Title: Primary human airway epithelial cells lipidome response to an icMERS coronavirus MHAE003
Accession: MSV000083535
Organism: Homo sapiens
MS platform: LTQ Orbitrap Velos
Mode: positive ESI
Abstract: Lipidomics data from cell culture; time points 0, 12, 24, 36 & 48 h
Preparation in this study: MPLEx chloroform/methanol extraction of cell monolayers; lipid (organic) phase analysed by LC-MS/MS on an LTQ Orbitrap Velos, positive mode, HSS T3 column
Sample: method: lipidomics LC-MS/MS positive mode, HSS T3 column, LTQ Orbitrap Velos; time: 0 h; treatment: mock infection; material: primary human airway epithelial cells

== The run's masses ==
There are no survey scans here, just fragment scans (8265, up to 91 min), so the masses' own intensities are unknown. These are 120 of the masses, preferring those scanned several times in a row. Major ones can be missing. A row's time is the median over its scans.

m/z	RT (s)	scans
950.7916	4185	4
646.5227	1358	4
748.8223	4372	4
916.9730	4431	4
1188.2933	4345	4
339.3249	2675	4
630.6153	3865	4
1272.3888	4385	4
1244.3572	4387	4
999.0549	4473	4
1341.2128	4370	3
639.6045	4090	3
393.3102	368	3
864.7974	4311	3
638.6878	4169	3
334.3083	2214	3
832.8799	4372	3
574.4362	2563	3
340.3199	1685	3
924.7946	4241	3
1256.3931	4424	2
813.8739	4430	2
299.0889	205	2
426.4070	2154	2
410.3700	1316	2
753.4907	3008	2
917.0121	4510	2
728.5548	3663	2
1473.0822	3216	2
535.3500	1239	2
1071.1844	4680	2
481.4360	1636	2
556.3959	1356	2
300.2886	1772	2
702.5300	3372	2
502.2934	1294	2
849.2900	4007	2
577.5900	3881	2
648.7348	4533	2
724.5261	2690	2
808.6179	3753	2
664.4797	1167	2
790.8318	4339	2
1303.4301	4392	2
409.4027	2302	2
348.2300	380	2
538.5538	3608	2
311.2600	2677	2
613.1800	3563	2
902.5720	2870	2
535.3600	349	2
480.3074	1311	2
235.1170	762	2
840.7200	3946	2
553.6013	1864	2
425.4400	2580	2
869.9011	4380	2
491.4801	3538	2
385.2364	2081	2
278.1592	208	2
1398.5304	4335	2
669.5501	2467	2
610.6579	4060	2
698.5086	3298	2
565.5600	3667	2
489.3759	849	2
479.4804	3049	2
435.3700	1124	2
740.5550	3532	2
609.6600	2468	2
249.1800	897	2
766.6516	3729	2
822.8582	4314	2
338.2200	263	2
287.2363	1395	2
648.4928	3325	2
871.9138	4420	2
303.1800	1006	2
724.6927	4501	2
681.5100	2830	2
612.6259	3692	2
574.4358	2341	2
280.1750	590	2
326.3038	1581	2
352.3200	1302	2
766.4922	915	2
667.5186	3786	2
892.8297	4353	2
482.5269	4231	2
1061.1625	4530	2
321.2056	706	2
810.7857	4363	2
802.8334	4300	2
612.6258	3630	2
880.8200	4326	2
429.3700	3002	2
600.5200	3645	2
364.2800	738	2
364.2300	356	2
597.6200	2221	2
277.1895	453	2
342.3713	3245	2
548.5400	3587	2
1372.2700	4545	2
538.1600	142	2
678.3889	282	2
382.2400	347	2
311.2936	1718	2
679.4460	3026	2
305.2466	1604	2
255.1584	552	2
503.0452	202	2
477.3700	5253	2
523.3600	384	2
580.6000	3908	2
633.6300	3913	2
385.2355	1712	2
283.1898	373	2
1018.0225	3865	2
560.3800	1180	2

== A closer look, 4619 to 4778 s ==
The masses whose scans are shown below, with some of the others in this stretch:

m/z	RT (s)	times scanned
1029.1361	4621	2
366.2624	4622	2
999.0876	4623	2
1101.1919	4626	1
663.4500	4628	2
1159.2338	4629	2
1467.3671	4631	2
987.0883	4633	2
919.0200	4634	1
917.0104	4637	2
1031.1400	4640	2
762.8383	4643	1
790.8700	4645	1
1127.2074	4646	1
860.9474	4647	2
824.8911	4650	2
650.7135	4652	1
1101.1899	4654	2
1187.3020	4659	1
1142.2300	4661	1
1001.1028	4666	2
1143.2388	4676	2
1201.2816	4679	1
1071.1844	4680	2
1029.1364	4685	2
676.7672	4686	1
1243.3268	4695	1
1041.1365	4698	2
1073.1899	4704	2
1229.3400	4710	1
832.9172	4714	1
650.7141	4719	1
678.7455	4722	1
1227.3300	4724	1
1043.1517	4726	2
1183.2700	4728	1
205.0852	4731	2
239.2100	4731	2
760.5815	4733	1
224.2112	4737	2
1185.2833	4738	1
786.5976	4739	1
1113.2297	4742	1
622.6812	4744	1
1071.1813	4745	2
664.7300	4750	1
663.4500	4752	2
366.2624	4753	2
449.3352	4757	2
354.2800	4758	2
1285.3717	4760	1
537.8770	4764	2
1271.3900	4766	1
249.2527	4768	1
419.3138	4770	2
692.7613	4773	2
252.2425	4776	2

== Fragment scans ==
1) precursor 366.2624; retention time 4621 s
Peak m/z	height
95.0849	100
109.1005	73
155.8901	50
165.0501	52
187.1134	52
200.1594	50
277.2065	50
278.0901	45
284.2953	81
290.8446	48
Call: Best ion formula, uncertain: C21H36NO4+.

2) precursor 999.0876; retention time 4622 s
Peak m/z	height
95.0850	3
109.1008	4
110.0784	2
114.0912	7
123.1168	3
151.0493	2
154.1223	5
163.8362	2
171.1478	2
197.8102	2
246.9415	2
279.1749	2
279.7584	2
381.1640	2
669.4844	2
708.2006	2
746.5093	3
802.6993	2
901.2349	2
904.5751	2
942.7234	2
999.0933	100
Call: Small ions: 123.1168 C9H15+, 109.1008 C8H13+, 95.0850 C7H11+.

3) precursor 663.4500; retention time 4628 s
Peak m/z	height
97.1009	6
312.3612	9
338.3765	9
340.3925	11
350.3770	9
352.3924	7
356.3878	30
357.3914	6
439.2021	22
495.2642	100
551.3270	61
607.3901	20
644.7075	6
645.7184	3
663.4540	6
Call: Tentatively Tris(2,4-di-tert-butylphenyl)phosphate, CC(C)(C)c1ccc(OP(=O)(Oc2ccc(C(C)(C)C)cc2C(C)(C)C)Oc2ccc(C(C)(C)C)cc2C(C)(C)C)c(C(C)(C)C)c1 (C42H63O4P, [M+H]+).
Ranked candidates for C42H63O4P [M+H]+:
  Tris(2,4-di-tert-butylphenyl)phosphate, CC(C)(C)c1ccc(OP(=O)(Oc2ccc(C(C)(C)C)cc2C(C)(C)C)Oc2ccc(C(C)(C)C)cc2C(C)(C)C)c(C(C)(C)C)c1 0.64
  not listed 0.36
Assigned peaks:
  97.1009 = C7H13+
  439.2021 = C26H32O4P+
  495.2642 = C30H40O4P+
  551.3270 = C34H48O4P+
  607.3901 = C38H56O4P+ (loss of C4H8)
  663.4540 = precursor

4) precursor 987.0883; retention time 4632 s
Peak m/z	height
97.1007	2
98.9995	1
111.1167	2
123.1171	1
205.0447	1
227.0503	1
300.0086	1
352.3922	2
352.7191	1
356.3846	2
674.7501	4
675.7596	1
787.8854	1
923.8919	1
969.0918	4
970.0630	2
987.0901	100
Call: Precursor loses NH3 to 970.0630. Small ions: 123.1171 C9H15+, 111.1167 C8H15+, 97.1007 C7H13+.

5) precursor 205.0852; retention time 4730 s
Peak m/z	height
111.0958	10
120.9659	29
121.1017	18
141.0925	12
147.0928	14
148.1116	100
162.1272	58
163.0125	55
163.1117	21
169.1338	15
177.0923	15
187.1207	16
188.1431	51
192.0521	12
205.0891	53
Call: Best ion formula, uncertain: C12H13O3+. A better scan would help confirm this.

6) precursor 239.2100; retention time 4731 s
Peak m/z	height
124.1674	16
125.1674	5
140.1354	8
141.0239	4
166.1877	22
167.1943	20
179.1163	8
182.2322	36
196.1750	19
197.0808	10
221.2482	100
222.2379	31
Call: The ion is C14H27N2O+. A better scan would help confirm this. Some main peaks are unassigned, so the spectrum may be mixed.

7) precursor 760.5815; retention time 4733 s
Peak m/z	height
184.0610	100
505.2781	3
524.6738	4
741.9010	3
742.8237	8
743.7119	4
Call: The ion is C42H83NO8P+. Likely class: Glycerophospholipids. A better scan would help confirm this.
Assigned peaks:
  184.0610 = C8H10NO4+

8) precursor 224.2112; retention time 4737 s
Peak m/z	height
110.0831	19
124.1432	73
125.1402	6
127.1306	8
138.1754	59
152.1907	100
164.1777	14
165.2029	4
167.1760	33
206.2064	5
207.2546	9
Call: The ion is C13H26N3+. A better scan would help confirm this. Some main peaks are unassigned, so the spectrum may be mixed.

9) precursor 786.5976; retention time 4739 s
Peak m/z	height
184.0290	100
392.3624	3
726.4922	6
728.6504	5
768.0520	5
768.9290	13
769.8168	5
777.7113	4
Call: Best ion formula, uncertain: C44H85NO8P+. Likely class: Glycerophospholipids.
Assigned peaks:
  184.0290 = C8H9O3P+•

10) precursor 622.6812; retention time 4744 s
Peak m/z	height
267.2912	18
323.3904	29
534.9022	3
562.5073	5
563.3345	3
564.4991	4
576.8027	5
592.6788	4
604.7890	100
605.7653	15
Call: Reads as inorganic or metal-containing ion.

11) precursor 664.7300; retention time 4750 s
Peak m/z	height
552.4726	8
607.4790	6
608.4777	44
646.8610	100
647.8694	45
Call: Reads as inorganic or metal-containing ion. A better scan would help confirm this.

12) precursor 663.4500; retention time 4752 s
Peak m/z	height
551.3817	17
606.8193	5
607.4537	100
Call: The ion is C42H64O4P+. A better scan would help confirm this. Some main peaks are unassigned, so the spectrum may be mixed.

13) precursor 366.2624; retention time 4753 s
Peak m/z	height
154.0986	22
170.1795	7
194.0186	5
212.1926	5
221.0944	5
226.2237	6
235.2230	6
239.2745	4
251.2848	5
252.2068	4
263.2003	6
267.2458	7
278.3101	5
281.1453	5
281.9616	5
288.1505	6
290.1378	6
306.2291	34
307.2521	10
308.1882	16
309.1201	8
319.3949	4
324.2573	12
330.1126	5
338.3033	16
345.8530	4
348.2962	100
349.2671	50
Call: Best ion formula, uncertain: C21H36NO4+. Some main peaks are unassigned, so the spectrum may be mixed.

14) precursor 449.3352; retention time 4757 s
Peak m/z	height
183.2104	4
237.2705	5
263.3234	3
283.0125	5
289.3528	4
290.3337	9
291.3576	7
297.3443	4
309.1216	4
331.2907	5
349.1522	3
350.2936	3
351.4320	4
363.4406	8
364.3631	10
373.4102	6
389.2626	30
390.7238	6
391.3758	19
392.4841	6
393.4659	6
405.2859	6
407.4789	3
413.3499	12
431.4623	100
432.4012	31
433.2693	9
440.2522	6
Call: Best ion formula, uncertain: C26H45N2O4+. A better scan would help confirm this. Some main peaks are unassigned, so the spectrum may be mixed.

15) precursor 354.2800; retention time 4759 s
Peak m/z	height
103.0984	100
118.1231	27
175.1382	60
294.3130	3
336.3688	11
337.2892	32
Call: Small ions: 118.1231 C6H16NO+, 103.0984 C3H11N4+.

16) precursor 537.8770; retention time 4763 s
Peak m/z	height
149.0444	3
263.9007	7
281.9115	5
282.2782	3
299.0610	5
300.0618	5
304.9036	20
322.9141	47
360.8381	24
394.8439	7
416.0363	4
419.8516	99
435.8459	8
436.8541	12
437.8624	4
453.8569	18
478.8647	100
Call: Reads as inorganic or metal-containing ion.

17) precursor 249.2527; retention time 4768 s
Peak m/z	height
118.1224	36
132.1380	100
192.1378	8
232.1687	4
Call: Small ions: 132.1380 C7H18NO+, 118.1224 C6H16NO+.

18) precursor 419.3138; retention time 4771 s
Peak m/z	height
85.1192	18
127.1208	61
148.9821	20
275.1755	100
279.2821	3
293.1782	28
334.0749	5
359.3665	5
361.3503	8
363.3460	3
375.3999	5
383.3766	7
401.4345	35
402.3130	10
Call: Best ion formula, uncertain: C26H43O4+. A better scan would help confirm this. Some main peaks are unassigned, so the spectrum may be mixed.

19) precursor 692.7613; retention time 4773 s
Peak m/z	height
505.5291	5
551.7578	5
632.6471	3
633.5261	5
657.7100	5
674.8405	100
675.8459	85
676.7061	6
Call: Reads as inorganic or metal-containing ion.

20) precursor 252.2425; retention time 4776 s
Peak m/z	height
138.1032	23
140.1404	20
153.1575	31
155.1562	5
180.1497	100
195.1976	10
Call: C15H30N3+; most likely C15H29N3 as [M+H]+. No structure assigned. A better scan would help confirm this.
Assigned peaks:
  138.1032 = C7H12N3+
  180.1497 = C10H18N3+ (loss of C5H12)

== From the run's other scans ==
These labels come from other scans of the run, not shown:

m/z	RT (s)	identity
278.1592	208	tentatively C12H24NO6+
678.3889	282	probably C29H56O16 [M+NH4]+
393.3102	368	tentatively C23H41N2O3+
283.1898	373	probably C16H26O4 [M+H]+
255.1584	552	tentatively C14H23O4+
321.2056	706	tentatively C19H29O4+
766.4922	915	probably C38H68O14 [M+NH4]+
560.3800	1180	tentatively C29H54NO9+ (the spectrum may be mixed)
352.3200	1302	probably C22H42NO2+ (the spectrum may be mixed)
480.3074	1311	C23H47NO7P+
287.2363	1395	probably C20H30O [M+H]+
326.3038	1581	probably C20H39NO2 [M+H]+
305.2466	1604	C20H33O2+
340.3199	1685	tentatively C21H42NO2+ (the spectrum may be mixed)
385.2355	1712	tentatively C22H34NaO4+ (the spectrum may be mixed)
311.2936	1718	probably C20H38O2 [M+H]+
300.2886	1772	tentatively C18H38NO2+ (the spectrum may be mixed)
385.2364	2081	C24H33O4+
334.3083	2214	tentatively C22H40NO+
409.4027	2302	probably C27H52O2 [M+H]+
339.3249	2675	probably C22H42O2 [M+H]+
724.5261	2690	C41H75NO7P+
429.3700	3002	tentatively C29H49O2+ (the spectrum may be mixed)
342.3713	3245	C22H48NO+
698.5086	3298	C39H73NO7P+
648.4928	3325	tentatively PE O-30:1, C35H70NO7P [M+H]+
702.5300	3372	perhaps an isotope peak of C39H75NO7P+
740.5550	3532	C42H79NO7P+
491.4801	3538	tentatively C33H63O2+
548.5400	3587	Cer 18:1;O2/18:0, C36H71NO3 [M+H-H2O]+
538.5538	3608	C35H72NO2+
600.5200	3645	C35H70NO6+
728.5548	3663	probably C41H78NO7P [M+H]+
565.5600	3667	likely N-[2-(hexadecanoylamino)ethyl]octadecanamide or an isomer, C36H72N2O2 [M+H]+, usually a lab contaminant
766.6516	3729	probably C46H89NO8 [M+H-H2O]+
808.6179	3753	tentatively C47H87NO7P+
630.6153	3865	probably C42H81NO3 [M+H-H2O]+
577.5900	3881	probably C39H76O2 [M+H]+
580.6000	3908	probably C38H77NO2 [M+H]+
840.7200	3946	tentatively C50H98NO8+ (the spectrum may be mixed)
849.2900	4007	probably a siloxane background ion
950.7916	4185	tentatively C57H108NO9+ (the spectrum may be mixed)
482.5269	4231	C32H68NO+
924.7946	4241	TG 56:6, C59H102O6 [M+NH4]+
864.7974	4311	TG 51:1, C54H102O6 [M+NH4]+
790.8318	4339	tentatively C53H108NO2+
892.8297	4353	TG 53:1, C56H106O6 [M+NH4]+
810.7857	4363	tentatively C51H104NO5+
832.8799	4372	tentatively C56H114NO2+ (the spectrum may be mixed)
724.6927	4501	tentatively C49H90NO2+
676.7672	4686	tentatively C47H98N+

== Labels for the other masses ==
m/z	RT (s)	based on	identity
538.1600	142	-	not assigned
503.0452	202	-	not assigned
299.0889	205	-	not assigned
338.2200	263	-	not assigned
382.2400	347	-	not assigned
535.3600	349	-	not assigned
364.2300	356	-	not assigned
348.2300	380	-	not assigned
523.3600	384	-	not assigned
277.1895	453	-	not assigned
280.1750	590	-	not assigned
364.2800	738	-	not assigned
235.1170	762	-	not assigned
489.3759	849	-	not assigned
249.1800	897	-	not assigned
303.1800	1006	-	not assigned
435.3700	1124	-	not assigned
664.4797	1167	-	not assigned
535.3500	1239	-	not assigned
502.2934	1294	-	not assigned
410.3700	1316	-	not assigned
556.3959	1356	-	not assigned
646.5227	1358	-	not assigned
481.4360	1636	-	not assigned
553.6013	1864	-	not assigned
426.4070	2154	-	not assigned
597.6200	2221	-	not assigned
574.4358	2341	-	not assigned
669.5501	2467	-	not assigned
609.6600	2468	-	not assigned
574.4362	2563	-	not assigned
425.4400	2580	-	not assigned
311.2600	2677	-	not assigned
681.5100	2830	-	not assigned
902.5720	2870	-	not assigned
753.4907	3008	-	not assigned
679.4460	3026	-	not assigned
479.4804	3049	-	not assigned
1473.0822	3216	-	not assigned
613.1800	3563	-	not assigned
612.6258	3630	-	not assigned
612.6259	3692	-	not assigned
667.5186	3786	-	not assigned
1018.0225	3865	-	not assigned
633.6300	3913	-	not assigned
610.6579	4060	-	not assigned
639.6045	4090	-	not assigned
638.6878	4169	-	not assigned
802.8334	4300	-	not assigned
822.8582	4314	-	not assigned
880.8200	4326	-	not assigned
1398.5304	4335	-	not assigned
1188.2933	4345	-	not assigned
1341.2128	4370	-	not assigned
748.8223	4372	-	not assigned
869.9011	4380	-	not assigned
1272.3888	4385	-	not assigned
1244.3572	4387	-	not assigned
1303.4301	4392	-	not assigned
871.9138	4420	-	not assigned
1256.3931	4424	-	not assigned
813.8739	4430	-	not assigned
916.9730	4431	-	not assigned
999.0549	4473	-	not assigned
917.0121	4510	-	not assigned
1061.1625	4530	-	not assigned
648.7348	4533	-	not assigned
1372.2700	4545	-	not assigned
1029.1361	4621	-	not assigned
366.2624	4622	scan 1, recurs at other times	tentatively C21H36NO4+ (perhaps background, or a peak's tail)
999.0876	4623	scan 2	not assigned
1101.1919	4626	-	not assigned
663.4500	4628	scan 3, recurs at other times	tentatively Tris(2,4-di-tert-butylphenyl)phosphate, C42H63O4P [M+H]+, usually a lab contaminant (perhaps background, or a peak's tail)
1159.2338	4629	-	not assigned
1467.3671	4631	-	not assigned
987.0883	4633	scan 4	not assigned
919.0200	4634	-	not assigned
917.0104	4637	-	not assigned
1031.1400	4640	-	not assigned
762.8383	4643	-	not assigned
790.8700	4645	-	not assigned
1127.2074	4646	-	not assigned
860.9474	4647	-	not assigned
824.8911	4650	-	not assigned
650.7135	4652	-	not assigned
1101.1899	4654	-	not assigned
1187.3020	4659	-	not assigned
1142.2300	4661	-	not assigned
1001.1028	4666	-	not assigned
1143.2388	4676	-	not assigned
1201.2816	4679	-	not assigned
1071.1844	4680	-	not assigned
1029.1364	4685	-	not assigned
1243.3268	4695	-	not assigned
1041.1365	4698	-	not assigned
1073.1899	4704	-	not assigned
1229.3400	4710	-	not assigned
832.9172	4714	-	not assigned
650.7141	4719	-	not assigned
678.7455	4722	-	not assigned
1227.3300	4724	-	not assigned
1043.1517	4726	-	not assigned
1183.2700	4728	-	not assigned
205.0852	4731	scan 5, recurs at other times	tentatively C12H13O3+ (perhaps background, or a peak's tail)
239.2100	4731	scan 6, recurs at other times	probably C14H27N2O+ (the spectrum may be mixed) (perhaps background, or a peak's tail)
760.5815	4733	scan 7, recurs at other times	probably C42H83NO8P+ (perhaps background, or a peak's tail)
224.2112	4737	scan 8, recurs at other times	probably C13H26N3+ (the spectrum may be mixed) (perhaps background, or a peak's tail)
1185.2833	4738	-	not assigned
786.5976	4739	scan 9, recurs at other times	tentatively C44H85NO8P+ (perhaps background, or a peak's tail)
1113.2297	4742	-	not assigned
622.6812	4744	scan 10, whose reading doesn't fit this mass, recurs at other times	not assigned (perhaps background, or a peak's tail)
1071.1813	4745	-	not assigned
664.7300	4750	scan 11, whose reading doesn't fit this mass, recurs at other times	not assigned (perhaps background, or a peak's tail)
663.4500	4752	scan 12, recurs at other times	probably C42H64O4P+ (the spectrum may be mixed) (perhaps background, or a peak's tail)
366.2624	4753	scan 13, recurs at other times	tentatively C21H36NO4+ (the spectrum may be mixed) (perhaps background, or a peak's tail)
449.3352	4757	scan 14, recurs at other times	tentatively C26H45N2O4+ (the spectrum may be mixed) (perhaps background, or a peak's tail)
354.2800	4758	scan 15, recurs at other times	not assigned (perhaps background, or a peak's tail)
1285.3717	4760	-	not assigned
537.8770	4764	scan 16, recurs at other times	probably an inorganic or metal-containing ion (perhaps background, or a peak's tail)
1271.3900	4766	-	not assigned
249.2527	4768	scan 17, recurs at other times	not assigned (perhaps background, or a peak's tail)
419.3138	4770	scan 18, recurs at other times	tentatively C26H43O4+ (the spectrum may be mixed) (perhaps background, or a peak's tail)
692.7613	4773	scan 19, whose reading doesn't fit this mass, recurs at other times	not assigned (perhaps background, or a peak's tail)
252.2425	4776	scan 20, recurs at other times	probably C15H29N3 [M+H]+ (perhaps background, or a peak's tail)
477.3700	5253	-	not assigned